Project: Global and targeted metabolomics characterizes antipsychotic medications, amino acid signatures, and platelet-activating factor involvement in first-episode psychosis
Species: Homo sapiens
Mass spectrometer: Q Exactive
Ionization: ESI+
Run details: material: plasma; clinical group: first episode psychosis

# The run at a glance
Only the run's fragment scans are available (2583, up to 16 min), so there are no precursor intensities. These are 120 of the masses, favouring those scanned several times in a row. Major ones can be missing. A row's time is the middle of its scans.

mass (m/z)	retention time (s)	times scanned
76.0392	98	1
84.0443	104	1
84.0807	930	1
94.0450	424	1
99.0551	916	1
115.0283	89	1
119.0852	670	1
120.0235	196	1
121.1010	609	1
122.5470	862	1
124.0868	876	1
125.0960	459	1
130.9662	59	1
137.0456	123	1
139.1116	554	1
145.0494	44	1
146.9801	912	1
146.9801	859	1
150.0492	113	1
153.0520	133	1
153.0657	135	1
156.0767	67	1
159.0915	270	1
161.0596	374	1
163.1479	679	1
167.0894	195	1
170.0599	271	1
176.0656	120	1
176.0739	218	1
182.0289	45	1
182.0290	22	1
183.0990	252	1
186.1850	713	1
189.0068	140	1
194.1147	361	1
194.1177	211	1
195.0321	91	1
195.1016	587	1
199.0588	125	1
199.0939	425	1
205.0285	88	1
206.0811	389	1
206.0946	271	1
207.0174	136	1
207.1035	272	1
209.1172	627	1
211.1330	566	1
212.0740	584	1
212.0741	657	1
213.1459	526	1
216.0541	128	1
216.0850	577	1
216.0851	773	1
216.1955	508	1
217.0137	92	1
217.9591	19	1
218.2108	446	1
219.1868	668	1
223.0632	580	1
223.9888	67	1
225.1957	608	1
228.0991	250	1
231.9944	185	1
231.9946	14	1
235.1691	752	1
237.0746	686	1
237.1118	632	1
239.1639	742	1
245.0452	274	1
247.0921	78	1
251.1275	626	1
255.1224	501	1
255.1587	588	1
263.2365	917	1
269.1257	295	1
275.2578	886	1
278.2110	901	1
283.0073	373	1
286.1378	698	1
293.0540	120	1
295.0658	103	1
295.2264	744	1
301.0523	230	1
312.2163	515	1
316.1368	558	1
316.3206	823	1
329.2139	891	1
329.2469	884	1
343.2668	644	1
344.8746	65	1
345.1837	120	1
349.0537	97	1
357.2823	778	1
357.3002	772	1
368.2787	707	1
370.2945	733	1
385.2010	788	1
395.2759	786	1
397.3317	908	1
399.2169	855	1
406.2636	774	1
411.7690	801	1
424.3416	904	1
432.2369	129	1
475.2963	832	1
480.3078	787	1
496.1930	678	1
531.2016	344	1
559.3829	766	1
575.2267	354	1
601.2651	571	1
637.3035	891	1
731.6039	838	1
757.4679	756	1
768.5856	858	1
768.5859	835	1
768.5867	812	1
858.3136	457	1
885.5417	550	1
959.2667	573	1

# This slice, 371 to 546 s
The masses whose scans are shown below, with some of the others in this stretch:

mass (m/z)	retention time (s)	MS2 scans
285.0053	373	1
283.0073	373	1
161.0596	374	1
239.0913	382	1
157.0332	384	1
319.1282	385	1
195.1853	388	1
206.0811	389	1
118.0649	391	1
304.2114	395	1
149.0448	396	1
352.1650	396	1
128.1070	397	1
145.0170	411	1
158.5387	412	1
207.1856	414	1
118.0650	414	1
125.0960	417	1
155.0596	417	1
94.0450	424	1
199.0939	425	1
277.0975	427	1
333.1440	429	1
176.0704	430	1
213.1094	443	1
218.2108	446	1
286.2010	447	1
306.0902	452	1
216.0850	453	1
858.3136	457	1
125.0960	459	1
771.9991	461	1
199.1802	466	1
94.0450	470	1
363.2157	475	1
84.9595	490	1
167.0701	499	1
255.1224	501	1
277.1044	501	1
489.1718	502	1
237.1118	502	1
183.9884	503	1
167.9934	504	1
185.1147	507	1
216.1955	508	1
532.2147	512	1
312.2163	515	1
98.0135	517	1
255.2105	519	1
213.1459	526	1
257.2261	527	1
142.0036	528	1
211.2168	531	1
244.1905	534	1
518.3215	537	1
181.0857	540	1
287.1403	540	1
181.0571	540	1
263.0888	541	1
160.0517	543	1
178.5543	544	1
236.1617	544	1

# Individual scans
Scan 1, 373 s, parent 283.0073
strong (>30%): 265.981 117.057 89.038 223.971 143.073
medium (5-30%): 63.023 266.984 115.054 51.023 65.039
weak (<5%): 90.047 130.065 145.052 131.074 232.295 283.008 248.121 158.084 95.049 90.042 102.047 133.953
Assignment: Likely formula C11H11BrN2O2 ([M+H]+, ion C11H12BrN2O2+). (p = 1.00).
Annotated peaks: 51.023 C4H3+; 63.023 C5H3+; 65.039 C5H5+; 89.038 C7H5+; 115.054 C9H7+; 117.057 C8H7N+•; 130.065 C9H8N+; 143.073 C10H9N+•; 223.971 C9H7BrNO+ (loss of C2H5NO); 265.981 C11H9BrNO2+ (loss of NH3); 283.008 precursor
Chance of each structure for C11H11BrN2O2 [M+H]+: 2-amino-3-(6-bromo-1H-indol-3-yl)propanoic acid, NC(Cc1c[nH]c2cc(Br)ccc12)C(=O)O (0.33); 5-Bromo-tryptophan, NC(Cc1c[nH]c2ccc(Br)cc12)C(=O)O (0.22); other (0.45)

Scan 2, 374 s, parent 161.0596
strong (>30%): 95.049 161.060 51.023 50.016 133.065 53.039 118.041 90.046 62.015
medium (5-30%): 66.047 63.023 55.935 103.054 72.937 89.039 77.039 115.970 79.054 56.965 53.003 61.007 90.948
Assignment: Ion formula C10H9O2+; adduct and structure open. (p = 1.00).
Annotated peaks: 50.016 C4H2+•; 51.023 C4H3+; 53.003 C3HO+; 53.039 C4H5+; 63.023 C5H3+ (loss of C5H6O2); 77.039 C6H5+ (loss of C4H4O2); 79.054 C6H7+ (loss of C4H2O2); 89.039 C7H5+ (loss of C3H4O2); 90.046 C7H6+•; 95.049 C6H7O+ (loss of C4H2O); 103.054 C8H7+ (loss of C2H2O2); 118.041 C8H6O+•; 133.065 C9H9O+ (loss of CO); 161.060 precursor

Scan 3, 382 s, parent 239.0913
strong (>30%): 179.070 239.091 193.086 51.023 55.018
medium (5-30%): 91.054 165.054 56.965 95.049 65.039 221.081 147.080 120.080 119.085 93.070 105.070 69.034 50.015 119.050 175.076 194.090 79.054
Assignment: Likely formula C12H14O5 ([M+H]+, ion C12H15O5+). (p = 0.87).
Annotated peaks: 51.023 C4H3+; 55.018 C3H3O+; 65.039 C5H5+; 69.034 C4H5O+; 79.054 C6H7+; 91.054 C7H7+; 93.070 C7H9+; 95.049 C6H7O+; 105.070 C8H9+; 119.050 C8H7O+; 119.085 C9H11+; 147.080 C10H11O+ (loss of C2H4O4); 165.054 C9H9O3+ (loss of C3H6O2); 175.076 C11H11O2+ (loss of CH2O2 + H2O); 179.070 C10H11O3+ (loss of C2H4O2); 193.086 C11H13O3+ (loss of CH2O2); 221.081 C12H13O4+ (loss of H2O); 239.091 precursor
Chance of each structure for C12H14O5 [M+H]+: 3-carboxy-4-methyl-5-propylene-2-furanpropanoic acid, CC=Cc1oc(CCC(=O)O)c(C(=O)O)c1C (0.25); 3,4-dimethyl-5-carboxyethyl-2-furanacrylic acid, Cc1c(C=CC(=O)O)oc(CCC(=O)O)c1C (0.03); other (0.72)

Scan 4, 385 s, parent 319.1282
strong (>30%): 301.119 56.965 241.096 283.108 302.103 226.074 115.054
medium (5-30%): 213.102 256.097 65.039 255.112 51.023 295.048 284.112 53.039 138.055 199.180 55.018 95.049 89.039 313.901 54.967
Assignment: Likely formula C16H18N2O5 ([M+H]+, ion C16H19N2O5+). (p = 0.94).
Annotated peaks: 51.023 C4H3+; 53.039 C4H5+; 55.018 C3H3O+; 65.039 C5H5+; 89.039 C7H5+; 95.049 C6H7O+; 115.054 C9H7+; 138.055 C7H8NO2+; 213.102 C13H13N2O+; 226.074 C13H10N2O2+•; 241.096 C14H13N2O2+ (loss of C2H6O3); 255.112 C15H15N2O2+ (loss of CH2O2 + H2O); 256.097 C15H14NO3+ (loss of CH5NO2); 283.108 C16H15N2O3+ (loss of 2 H2O); 301.119 C16H17N2O4+ (loss of H2O); 302.103 C16H16NO5+ (loss of NH3)
Chance of each structure for C16H18N2O5 [M+H]+: C=CC1=C(C)C(=O)NC1(O)C=C1NC(=O)C(CCC(=O)O)=C1C (0.07); C=CC1=C(C)C(O)(C=C2NC(=O)C(CCC(=O)O)=C2C)NC1=O (0.04); other (0.89)

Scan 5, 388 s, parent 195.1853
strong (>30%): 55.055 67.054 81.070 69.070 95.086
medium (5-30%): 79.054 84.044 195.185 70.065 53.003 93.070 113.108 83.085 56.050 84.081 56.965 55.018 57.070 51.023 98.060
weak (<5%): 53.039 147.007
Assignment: Ion formula C12H23N2+; adduct and structure open. (p = 0.99).
Annotated peaks: 51.023 C4H3+; 53.039 C4H5+; 55.055 C4H7+; 56.050 C3H6N+; 57.070 C4H9+; 67.054 C5H7+; 69.070 C5H9+; 70.065 C4H8N+; 79.054 C6H7+; 81.070 C6H9+; 83.085 C6H11+; 84.081 C5H10N+; 93.070 C7H9+; 95.086 C7H11+; 113.108 C6H13N2+ (loss of C6H10); 195.185 precursor

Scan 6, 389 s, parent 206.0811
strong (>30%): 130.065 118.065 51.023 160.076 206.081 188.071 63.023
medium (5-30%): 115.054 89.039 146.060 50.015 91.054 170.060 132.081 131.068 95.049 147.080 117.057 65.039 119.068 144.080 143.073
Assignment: C11H11NO3, [M+H]+: Indolelactic acid or an isomer (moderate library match). O=C(O)C(O)Cc1c[nH]c2ccccc12.
Annotated peaks: 91.054 C7H7+; 115.054 C9H7+ (loss of C2H5NO3); 117.057 C8H7N+•; 118.065 C8H8N+ (loss of C3H4O3); 130.065 C9H8N+ (loss of C2H4O3); 132.081 C9H10N+ (loss of C2H2O3); 144.080 C10H10N+ (loss of CH2O3); 146.060 C9H8NO+ (loss of C2H4O2); 160.076 C10H10NO+ (loss of CH2O2); 170.060 C11H8NO+ (loss of 2 H2O); 188.071 C11H10NO2+ (loss of H2O); 206.081 precursor

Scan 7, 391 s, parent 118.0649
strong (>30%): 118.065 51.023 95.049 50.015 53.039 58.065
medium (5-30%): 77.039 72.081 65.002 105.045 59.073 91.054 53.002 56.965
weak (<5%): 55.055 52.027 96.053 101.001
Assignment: Ion formula C8H8N+; adduct and structure open. Possibly formed in the source. (p = 0.99).
Annotated peaks: 50.015 C4H2+•; 51.023 C4H3+ (loss of C4H5N); 53.039 C4H5+ (loss of C4H3N); 77.039 C6H5+ (loss of C2H3N); 91.054 C7H7+ (loss of HCN); 118.065 precursor

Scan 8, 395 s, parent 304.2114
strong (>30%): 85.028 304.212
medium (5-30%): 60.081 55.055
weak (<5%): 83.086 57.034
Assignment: acylcarnitine; CAR 8:0;O; C15H29NO5; [M+H]+.
Annotated peaks: 55.055 C4H7+; 57.034 C3H5O+; 60.081 C3H10N+; 83.086 C6H11+; 85.028 C4H5O2+; 304.212 precursor

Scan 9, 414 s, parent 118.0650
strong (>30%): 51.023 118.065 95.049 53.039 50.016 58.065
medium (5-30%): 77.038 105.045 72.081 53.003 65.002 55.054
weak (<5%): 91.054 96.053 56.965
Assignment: Ion formula C8H8N+; adduct and structure open. (p = 0.99).
Annotated peaks: 50.016 C4H2+•; 51.023 C4H3+ (loss of C4H5N); 53.039 C4H5+ (loss of C4H3N); 77.038 C6H5+ (loss of C2H3N); 118.065 precursor

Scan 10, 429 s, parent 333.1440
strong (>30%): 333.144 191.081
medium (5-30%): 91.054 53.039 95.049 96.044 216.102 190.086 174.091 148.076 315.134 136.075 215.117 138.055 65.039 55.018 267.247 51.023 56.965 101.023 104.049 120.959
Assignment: Ion formula C17H21N2O5+; adduct and structure open. (p = 0.94).
Annotated peaks: 51.023 C4H3+; 53.039 C4H5+; 55.018 C3H3O+; 65.039 C5H5+; 91.054 C7H7+; 95.049 C6H7O+; 96.044 C5H6NO+; 101.023 C4H5O3+; 104.049 C7H6N+; 136.075 C8H10NO+; 138.055 C7H8NO2+; 148.076 C9H10NO+; 174.091 C11H12NO+; 190.086 C11H12NO2+; 191.081 C10H11N2O2+; 215.117 C13H15N2O+; 216.102 C13H14NO2+; 315.134 C17H19N2O4+ (loss of H2O); 333.144 precursor
Chance of each structure for C17H20N2O5 [M+H]+: Cc1ccc2c(c1)N1C(=O)OCC1CCN(C(=O)CCC(=O)O)C2 (0.15); other (0.85)

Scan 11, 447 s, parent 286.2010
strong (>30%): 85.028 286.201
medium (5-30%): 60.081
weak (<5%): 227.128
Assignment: acylcarnitine; CAR 8:1; C15H27NO4; [M+H]+.
Annotated peaks: 60.081 C3H10N+; 85.028 C4H5O2+; 286.201 precursor

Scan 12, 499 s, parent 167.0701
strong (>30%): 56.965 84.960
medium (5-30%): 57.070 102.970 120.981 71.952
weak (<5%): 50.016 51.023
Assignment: Likely formula C9H10O3 ([M+H]+, ion C9H11O3+). Some main peaks are unassigned, so the spectrum may be mixed.

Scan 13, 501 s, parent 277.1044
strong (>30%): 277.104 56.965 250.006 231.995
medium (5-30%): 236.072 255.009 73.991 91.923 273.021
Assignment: Ion formula C13H18NaO5+; adduct and structure open. Another ion of the same compound would help confirm this. Some main peaks are unassigned, so the spectrum may be mixed.

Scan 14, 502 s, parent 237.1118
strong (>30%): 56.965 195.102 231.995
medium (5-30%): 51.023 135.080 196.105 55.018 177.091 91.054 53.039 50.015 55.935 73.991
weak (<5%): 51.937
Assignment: Likely formula C13H16O4 ([M+H]+, ion C13H17O4+). Some main peaks are unassigned, so the spectrum may be mixed.

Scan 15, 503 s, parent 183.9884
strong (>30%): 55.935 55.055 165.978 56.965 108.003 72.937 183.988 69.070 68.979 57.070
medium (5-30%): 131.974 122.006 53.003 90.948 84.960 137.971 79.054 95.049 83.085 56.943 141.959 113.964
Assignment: Ion formula C7H6NOS2+; adduct and structure open. This scan alone may not settle the call.

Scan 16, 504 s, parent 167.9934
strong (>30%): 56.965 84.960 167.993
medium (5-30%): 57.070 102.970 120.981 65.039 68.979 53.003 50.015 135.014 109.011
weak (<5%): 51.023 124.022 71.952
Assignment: Reads as metal adduct ion. (p = 0.57)

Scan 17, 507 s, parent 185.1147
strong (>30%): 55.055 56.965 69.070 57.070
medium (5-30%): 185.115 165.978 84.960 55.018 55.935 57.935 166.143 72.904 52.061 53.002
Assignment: Best ion formula, uncertain: C8H18NaO3+. This scan alone may not settle the call. (p = 0.74).
Annotated peaks: 55.018 C3H3O+; 55.055 C4H7+; 57.070 C4H9+; 69.070 C5H9+; 185.115 precursor

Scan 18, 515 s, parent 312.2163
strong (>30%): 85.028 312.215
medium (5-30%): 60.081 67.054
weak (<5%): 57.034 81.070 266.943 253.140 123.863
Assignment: Ion formula C17H30NO4+; adduct and structure open. (p = 1.00).
Annotated peaks: 57.034 C3H5O+; 60.081 C3H10N+; 67.054 C5H7+; 81.070 C6H9+; 85.028 C4H5O2+; 312.215 precursor

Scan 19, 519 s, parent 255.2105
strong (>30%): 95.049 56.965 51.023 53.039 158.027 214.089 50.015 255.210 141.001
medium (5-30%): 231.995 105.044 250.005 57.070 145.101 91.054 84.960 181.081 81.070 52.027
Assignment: Ion formula C19H27+; adduct and structure open. Another ion of the same compound would help confirm this. Some main peaks are unassigned, so the spectrum may be mixed.

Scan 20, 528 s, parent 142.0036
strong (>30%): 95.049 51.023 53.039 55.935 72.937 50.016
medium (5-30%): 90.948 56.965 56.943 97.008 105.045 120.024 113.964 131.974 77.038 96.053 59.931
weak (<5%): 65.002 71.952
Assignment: Ion formula C6H5O2S+; adduct and structure open. The selected precursor is its M+1 isotope peak.

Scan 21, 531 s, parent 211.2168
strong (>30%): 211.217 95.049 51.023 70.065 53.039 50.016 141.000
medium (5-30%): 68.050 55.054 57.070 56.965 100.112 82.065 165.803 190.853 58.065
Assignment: Low-mass fragments fit 100.112 C6H14N+, 82.065 C5H8N+, 70.065 C4H8N+, 68.050 C4H6N+, 58.065 C3H8N+, 57.070 C4H9+, 55.054 C4H7+, 53.039 C4H5+. Formula: undetermined. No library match.

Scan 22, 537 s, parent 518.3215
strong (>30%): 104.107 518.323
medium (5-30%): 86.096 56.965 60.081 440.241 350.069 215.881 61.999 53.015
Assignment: Tentatively the lipid LPC 16:0 (C24H50NO7P, [M+Na]+). (p = 0.70).
Annotated peaks: 60.081 C3H10N+; 86.096 C5H12N+; 104.107 C5H14NO+; 518.323 precursor

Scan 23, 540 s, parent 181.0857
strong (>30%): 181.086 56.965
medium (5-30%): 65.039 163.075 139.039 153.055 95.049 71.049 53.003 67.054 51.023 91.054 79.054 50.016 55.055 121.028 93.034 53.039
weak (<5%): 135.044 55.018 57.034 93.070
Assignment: Ion formula C10H13O3+; adduct and structure open. Possibly formed in the source. (p = 1.00).
Annotated peaks: 50.016 C4H2+•; 51.023 C4H3+; 53.003 C3HO+; 53.039 C4H5+; 55.018 C3H3O+; 55.055 C4H7+; 57.034 C3H5O+; 65.039 C5H5+; 67.054 C5H7+; 71.049 C4H7O+; 79.054 C6H7+; 91.054 C7H7+ (loss of C3H6O3); 93.034 C6H5O+ (loss of C4H8O2); 93.070 C7H9+ (loss of C3H4O3); 95.049 C6H7O+ (loss of C4H6O2); 121.028 C7H5O2+ (loss of C3H8O); 135.044 C8H7O2+ (loss of C2H6O); 139.039 C7H7O3+ (loss of C3H6); 153.055 C8H9O3+ (loss of C2H4); 163.075 C10H11O2+ (loss of H2O); 181.086 precursor

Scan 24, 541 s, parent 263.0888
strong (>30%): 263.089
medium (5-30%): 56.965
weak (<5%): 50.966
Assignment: Ion formula C12H16NaO5+; adduct and structure open. Another ion of the same compound would help confirm this.

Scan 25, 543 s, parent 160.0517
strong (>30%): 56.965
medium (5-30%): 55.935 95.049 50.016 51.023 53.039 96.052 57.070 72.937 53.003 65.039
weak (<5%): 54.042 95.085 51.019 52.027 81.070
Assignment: Low-mass fragments fit 95.049 C6H7O+, 65.039 C5H5+, 57.070 C4H9+, 53.039 C4H5+, 51.023 C4H3+. Formula: undetermined. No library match.

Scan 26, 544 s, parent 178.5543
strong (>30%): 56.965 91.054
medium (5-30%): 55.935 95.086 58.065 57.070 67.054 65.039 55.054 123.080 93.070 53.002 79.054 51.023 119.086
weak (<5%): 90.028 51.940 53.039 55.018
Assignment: Formula: undetermined. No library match.

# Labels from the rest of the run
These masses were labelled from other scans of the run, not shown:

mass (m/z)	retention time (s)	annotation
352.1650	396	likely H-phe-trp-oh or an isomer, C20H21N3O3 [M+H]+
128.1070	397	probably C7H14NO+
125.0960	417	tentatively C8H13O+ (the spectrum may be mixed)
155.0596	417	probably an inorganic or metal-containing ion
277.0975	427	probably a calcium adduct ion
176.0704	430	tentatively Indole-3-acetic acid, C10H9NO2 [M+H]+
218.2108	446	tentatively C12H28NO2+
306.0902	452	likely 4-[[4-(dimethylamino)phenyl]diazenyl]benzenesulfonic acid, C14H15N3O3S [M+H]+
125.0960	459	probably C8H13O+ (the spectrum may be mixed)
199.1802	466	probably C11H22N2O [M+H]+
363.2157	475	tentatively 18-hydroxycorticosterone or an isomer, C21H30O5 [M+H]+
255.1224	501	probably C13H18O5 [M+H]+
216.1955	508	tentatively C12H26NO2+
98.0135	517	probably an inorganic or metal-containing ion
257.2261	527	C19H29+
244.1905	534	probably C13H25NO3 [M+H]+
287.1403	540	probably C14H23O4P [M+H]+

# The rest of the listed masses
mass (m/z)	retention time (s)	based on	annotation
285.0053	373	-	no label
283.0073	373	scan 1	probably C11H11BrN2O2 [M+H]+
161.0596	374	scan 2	C10H9O2+
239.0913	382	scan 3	probably C12H14O5 [M+H]+
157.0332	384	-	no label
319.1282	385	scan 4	probably C16H18N2O5 [M+H]+
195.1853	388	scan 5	C12H23N2+
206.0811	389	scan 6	tentatively Indolelactic acid or an isomer, C11H11NO3 [M+H]+
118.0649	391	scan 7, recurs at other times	C8H8N+ (perhaps background, or a peak's tail)
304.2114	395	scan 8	CAR 8:0;O, C15H29NO5 [M+H]+
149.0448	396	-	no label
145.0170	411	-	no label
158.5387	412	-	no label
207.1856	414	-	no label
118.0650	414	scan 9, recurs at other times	C8H8N+ (perhaps background, or a peak's tail)
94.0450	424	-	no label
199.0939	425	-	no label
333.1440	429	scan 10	C17H21N2O5+
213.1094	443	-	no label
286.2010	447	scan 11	CAR 8:1, C15H27NO4 [M+H]+
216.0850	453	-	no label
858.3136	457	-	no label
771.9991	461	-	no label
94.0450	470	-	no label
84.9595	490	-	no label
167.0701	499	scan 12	probably C9H10O3 [M+H]+ (the spectrum may be mixed)
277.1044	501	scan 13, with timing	probably [M+Na]+ of the molecule that gives 255.1224 (C13H18O5)
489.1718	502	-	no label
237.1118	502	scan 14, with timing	probably [M+H-H2O]+ of the molecule that gives 255.1224 (C13H18O5)
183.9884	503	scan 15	probably C7H6NOS2+
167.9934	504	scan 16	probably a metal adduct ion
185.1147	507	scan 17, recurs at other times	tentatively C8H18NaO3+ (perhaps background, or a peak's tail)
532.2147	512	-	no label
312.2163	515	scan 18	C17H30NO4+
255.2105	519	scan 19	probably C19H27+ (the spectrum may be mixed)
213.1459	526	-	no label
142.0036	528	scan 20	perhaps an isotope peak of C6H5O2S+
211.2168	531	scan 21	no label
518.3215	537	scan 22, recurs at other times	tentatively LPC 16:0, C24H50NO7P [M+Na]+ (perhaps background, or a peak's tail)
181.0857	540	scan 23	C10H13O3+
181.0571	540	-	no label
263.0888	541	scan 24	probably C12H16NaO5+
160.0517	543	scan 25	no label
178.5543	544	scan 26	no label
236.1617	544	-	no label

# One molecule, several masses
- At 501 s, 3 masses probably come from one molecule, C13H18O5: 255.1224 [M+H]+, 277.1044 [M+Na]+ and 237.1118 [M+H-H2O]+.